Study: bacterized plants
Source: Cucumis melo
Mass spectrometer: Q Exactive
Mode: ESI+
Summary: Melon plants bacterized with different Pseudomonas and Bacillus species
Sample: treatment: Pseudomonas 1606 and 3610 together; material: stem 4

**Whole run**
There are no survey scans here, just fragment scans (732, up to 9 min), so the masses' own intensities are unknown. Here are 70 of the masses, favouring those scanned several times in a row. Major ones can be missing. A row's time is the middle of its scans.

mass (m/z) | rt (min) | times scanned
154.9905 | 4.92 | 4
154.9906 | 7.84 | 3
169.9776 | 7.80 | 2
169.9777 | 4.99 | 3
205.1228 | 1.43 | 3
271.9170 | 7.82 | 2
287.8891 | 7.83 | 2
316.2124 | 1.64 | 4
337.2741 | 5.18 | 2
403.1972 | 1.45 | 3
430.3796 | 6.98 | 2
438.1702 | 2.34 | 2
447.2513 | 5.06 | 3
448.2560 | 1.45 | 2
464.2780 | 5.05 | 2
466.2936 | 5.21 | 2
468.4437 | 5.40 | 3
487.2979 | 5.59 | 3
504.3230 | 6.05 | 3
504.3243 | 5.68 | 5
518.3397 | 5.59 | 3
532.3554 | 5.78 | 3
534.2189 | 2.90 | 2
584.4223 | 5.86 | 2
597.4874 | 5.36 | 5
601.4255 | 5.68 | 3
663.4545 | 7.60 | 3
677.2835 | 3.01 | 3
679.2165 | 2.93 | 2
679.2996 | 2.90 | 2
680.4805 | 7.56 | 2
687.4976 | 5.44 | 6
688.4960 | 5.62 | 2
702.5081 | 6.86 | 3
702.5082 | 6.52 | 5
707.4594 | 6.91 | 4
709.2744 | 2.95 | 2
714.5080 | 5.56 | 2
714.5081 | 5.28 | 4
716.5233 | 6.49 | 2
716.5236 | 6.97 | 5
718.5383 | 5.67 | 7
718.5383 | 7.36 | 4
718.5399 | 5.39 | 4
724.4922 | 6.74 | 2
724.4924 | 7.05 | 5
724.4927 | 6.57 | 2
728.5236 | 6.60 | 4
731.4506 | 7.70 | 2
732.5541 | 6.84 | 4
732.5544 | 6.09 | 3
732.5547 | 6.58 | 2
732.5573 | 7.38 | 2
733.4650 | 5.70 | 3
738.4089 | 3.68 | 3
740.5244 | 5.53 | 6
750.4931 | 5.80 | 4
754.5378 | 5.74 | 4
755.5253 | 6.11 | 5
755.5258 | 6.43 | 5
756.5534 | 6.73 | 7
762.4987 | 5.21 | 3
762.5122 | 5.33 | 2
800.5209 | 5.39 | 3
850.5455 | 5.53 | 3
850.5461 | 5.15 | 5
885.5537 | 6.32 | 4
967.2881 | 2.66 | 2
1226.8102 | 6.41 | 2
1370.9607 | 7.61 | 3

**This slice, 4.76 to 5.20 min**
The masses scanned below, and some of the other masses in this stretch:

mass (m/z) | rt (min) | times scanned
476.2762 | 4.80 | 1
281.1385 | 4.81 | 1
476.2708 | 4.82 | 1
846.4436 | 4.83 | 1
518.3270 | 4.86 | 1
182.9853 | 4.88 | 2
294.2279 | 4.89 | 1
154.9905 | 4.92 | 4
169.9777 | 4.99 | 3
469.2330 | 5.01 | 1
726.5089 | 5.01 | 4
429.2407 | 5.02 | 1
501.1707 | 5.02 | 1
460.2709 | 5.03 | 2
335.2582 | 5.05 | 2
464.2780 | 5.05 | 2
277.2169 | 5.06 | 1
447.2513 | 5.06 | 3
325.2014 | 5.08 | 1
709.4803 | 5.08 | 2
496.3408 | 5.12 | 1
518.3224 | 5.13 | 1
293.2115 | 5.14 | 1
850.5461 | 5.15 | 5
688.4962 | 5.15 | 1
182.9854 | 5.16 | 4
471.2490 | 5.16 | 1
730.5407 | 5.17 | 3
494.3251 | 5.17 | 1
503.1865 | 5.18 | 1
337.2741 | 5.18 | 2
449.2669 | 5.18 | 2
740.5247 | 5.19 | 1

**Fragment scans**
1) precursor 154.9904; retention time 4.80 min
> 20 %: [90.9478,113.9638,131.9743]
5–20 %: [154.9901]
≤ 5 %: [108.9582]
Reads as inorganic or metal-containing ion. Estimated probability 0.80.

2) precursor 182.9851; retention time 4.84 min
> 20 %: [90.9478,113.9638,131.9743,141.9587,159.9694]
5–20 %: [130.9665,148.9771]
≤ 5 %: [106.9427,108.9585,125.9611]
Reads as inorganic or metal-containing ion. Estimated probability 0.80.

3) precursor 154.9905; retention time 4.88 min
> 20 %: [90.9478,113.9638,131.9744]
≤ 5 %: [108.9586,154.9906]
Reads as inorganic or metal-containing ion. Estimated probability 0.80.

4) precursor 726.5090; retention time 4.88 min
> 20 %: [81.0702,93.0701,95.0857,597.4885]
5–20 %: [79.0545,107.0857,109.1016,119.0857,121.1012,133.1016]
[M+NH4]+ of C40H69O8P; a weak lead is CCC=CCC=CCC=CCCCCCCCC(=O)OC(COC(=O)CCCCCCCC=CCC=CCCCCC)COP(=O)(O)OC or something close to it. Estimated probability 0.66. Class: Glycerophospholipids.
Peak formulas, by exact mass: m/z 79.0545 C6H7+ | m/z 81.0702 C6H9+ | m/z 93.0701 C7H9+ | m/z 95.0857 C7H11+ | m/z 107.0857 C8H11+ | m/z 109.1016 C8H13+ | m/z 119.0857 C9H11+ | m/z 121.1012 C9H13+ | m/z 133.1016 C10H13+

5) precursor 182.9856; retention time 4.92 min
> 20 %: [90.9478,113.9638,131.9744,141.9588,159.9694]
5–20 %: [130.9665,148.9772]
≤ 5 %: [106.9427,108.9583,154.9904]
Reads as inorganic or metal-containing ion. Estimated probability 0.80.

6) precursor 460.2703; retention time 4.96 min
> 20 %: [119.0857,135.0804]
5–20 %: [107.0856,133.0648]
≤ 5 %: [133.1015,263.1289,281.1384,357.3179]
Ion C26H38NO6+, likely [M+NH4]+ of C26H34O6; structure open. This scan alone may not settle the call. Estimated probability 0.76.
Peak formulas, by exact mass: m/z 107.0856 C8H11+ | m/z 119.0857 C9H11+ | m/z 133.0648 C9H9O+ | m/z 133.1015 C10H13+ | m/z 135.0804 C9H11O+

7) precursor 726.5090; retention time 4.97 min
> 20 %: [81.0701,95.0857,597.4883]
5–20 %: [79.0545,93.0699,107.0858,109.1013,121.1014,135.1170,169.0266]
[M+NH4]+ of C40H69O8P; a weak lead is CCC=CCC=CCC=CCCCCCCCC(=O)OC(COC(=O)CCCCCCCC=CCC=CCCCCC)COP(=O)(O)OC or something close to it. Estimated probability 0.66. Class: Glycerophospholipids.
Peak formulas, by exact mass: m/z 79.0545 C6H7+ | m/z 81.0701 C6H9+ | m/z 93.0699 C7H9+ | m/z 95.0857 C7H11+ | m/z 107.0858 C8H11+ | m/z 109.1013 C8H13+ | m/z 121.1014 C9H13+ | m/z 135.1170 C10H15+ | m/z 169.0266 C4H10O5P+

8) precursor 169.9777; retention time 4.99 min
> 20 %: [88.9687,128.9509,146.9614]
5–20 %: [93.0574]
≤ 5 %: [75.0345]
Reads as inorganic or metal-containing ion. Estimated probability 0.80.

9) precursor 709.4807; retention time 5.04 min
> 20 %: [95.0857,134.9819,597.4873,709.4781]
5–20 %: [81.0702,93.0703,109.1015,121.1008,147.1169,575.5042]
Ion C38H71NaO8P+, likely [M+Na]+ of C38H71O8P; structure open. Estimated probability 0.97. Class: Glycerophospholipids.
Peak formulas, by exact mass: m/z 81.0702 C6H9+ | m/z 93.0703 C7H9+ | m/z 95.0857 C7H11+ | m/z 109.1015 C8H13+ | m/z 121.1008 C9H13+ | m/z 134.9819 CH5NaO4P+ | m/z 147.1169 C11H15+ | m/z 575.5042 C37H67O4+ | m/z 709.4781 C38H71NaO8P+ (precursor)

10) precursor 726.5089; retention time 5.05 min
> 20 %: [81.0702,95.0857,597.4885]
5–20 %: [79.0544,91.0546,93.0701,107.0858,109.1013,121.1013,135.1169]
[M+NH4]+ of C40H69O8P; a weak lead is CCC=CCC=CCC=CCCCCCCCC(=O)OC(COC(=O)CCCCCCCC=CCC=CCCCCC)COP(=O)(O)OC or something close to it. Estimated probability 0.66. Class: Glycerophospholipids.
Peak formulas, by exact mass: m/z 79.0544 C6H7+ | m/z 81.0702 C6H9+ | m/z 91.0546 C7H7+ | m/z 93.0701 C7H9+ | m/z 95.0857 C7H11+ | m/z 107.0858 C8H11+ | m/z 109.1013 C8H13+ | m/z 121.1013 C9H13+ | m/z 135.1169 C10H15+

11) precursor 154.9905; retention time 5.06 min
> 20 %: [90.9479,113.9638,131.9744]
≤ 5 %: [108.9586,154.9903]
Reads as inorganic or metal-containing ion. Estimated probability 0.80.

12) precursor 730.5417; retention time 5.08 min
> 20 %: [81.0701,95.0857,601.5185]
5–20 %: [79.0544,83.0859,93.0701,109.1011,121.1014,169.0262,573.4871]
Best ion formula, uncertain: C40H77NO8P+. Estimated probability 0.55.
Peak formulas, by exact mass: m/z 79.0544 C6H7+ | m/z 81.0701 C6H9+ | m/z 83.0859 C6H11+ | m/z 93.0701 C7H9+ | m/z 95.0857 C7H11+ | m/z 109.1011 C8H13+ | m/z 121.1014 C9H13+ | m/z 169.0262 C4H10O5P+ | m/z 573.4871 C37H65O4+ | m/z 601.5185 C39H69O4+

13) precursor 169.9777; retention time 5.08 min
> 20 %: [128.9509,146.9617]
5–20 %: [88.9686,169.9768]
Reads as inorganic or metal-containing ion. Estimated probability 0.80.

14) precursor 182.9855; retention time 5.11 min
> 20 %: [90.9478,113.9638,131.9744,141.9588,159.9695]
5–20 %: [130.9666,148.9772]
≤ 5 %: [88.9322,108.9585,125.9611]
Reads as inorganic or metal-containing ion. Estimated probability 0.80.

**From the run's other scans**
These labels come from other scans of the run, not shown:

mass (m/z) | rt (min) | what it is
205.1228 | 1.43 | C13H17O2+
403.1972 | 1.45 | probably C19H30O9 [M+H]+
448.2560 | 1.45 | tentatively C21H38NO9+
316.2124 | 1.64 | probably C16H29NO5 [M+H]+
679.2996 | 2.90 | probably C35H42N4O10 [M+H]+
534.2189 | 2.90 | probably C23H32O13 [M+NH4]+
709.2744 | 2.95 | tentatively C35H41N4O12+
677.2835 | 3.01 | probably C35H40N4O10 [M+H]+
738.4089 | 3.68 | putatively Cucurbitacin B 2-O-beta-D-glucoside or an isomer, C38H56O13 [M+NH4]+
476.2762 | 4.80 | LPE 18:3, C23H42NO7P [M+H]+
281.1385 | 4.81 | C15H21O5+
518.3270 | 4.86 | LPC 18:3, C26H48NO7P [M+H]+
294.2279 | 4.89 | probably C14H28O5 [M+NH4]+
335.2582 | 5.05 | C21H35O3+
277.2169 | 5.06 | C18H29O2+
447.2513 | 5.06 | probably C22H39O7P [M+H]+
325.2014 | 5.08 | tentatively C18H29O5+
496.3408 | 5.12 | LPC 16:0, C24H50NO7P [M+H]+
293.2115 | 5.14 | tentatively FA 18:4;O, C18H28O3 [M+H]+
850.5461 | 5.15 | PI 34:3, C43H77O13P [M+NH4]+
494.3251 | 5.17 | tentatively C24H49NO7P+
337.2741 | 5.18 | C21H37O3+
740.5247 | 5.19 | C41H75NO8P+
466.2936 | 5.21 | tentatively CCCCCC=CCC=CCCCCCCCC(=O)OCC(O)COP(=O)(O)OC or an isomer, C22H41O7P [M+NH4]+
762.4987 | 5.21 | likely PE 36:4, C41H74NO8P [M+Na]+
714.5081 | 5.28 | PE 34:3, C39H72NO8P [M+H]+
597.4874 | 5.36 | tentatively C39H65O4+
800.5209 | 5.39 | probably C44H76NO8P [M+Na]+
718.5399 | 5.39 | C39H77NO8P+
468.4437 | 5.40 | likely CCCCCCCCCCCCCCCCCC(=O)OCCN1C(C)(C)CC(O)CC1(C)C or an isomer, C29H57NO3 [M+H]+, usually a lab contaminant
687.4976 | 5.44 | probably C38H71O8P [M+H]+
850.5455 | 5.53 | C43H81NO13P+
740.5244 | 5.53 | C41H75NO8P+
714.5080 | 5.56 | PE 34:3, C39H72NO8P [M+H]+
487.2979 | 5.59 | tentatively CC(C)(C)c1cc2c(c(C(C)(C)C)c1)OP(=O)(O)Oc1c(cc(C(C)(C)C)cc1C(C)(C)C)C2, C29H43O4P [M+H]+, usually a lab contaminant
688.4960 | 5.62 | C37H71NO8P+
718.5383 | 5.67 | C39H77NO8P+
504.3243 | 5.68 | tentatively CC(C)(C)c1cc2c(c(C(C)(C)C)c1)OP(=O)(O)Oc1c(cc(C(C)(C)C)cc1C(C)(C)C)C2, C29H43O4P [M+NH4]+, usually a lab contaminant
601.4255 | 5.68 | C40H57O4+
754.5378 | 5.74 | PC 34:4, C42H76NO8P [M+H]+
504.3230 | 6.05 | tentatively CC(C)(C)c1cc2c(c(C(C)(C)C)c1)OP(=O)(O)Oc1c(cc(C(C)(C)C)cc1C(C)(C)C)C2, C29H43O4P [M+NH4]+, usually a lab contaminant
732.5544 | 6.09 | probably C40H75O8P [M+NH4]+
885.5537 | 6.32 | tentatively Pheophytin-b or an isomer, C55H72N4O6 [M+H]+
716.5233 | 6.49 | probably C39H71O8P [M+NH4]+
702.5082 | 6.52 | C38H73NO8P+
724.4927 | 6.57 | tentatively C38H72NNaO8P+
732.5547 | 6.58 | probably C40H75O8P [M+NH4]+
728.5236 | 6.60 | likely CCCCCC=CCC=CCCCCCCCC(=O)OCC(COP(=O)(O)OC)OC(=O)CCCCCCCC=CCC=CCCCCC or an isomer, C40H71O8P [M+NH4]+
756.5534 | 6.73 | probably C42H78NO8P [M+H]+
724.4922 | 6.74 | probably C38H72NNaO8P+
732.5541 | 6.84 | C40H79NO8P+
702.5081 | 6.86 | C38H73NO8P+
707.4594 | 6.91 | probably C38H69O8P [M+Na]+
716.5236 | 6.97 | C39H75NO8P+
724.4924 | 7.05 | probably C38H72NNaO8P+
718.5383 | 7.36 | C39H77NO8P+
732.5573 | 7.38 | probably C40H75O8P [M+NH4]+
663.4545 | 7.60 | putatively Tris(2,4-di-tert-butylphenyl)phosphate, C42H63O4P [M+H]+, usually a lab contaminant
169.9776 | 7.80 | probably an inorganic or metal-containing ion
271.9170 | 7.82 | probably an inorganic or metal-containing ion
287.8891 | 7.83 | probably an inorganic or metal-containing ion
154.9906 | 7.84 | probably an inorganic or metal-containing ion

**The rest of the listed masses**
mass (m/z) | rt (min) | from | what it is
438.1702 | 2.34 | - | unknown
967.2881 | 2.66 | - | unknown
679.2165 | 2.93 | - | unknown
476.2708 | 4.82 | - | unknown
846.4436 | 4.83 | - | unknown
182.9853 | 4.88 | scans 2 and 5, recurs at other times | probably an inorganic or metal-containing ion (perhaps background, or a peak's tail)
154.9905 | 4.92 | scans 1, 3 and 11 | probably an inorganic or metal-containing ion
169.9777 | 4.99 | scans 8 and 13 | probably an inorganic or metal-containing ion
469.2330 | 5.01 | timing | probably [M+Na]+ of the molecule that gives 447.2513 (C22H39O7P)
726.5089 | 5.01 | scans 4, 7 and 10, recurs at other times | tentatively CCC=CCC=CCC=CCCCCCCCC(=O)OC(COC(=O)CCCCCCCC=CCC=CCCCCC)COP(=O)(O)OC or an isomer, C40H69O8P [M+NH4]+ (perhaps background, or a peak's tail)
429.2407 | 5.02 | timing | probably [M+H-H2O]+ of the molecule that gives 447.2513 (C22H39O7P)
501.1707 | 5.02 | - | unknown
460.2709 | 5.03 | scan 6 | probably C26H34O6 [M+NH4]+
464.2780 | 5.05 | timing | probably [M+NH4]+ of the molecule that gives 447.2513 (C22H39O7P)
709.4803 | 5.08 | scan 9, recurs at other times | probably C38H71O8P [M+Na]+ (perhaps background, or a peak's tail)
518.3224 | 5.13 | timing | probably [M+Na]+ of the molecule that gives 496.3408 (LPC 16:0)
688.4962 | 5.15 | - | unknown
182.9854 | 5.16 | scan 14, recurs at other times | probably an inorganic or metal-containing ion (perhaps background, or a peak's tail)
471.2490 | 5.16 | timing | probably [M+Na]+ of the molecule that gives 466.2936 (tentatively CCCCCC=CCC=CCCCCCCCC(=O)OCC(O)COP(=O)(O)OC or an isomer)
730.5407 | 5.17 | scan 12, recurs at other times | tentatively C40H77NO8P+ (perhaps background, or a peak's tail)
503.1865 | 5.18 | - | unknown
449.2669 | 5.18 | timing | probably [M+H]+ of the molecule that gives 466.2936 (tentatively CCCCCC=CCC=CCCCCCCCC(=O)OCC(O)COP(=O)(O)OC or an isomer)
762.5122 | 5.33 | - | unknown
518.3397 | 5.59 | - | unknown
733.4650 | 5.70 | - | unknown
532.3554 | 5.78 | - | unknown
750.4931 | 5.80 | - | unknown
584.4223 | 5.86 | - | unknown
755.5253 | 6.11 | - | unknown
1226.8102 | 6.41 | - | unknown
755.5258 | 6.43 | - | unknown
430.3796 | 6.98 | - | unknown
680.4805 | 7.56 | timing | probably [M+NH4]+ of the molecule that gives 663.4545 (putatively Tris(2,4-di-tert-butylphenyl)phosphate), usually a lab contaminant
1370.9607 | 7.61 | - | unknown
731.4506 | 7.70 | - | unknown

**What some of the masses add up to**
- At 5.06 min, 4 masses probably come from one molecule, C22H39O7P: 447.2513 [M+H]+, 469.2330 [M+Na]+, 464.2780 [M+NH4]+ and 429.2407 [M+H-H2O]+.
- At 5.12 min, 2 masses probably come from one molecule, LPC 16:0 (C24H50NO7P): 496.3408 [M+H]+ and 518.3224 [M+Na]+.
- At 5.21 min, 3 masses probably come from one molecule, tentatively CCCCCC=CCC=CCCCCCCCC(=O)OCC(O)COP(=O)(O)OC or an isomer (C22H41O7P): 466.2936 [M+NH4]+, 449.2669 [M+H]+ and 471.2490 [M+Na]+.
- At 7.60 min, 2 masses probably come from one molecule, putatively Tris(2,4-di-tert-butylphenyl)phosphate (C42H63O4P), usually a lab contaminant: 663.4545 [M+H]+ and 680.4805 [M+NH4]+.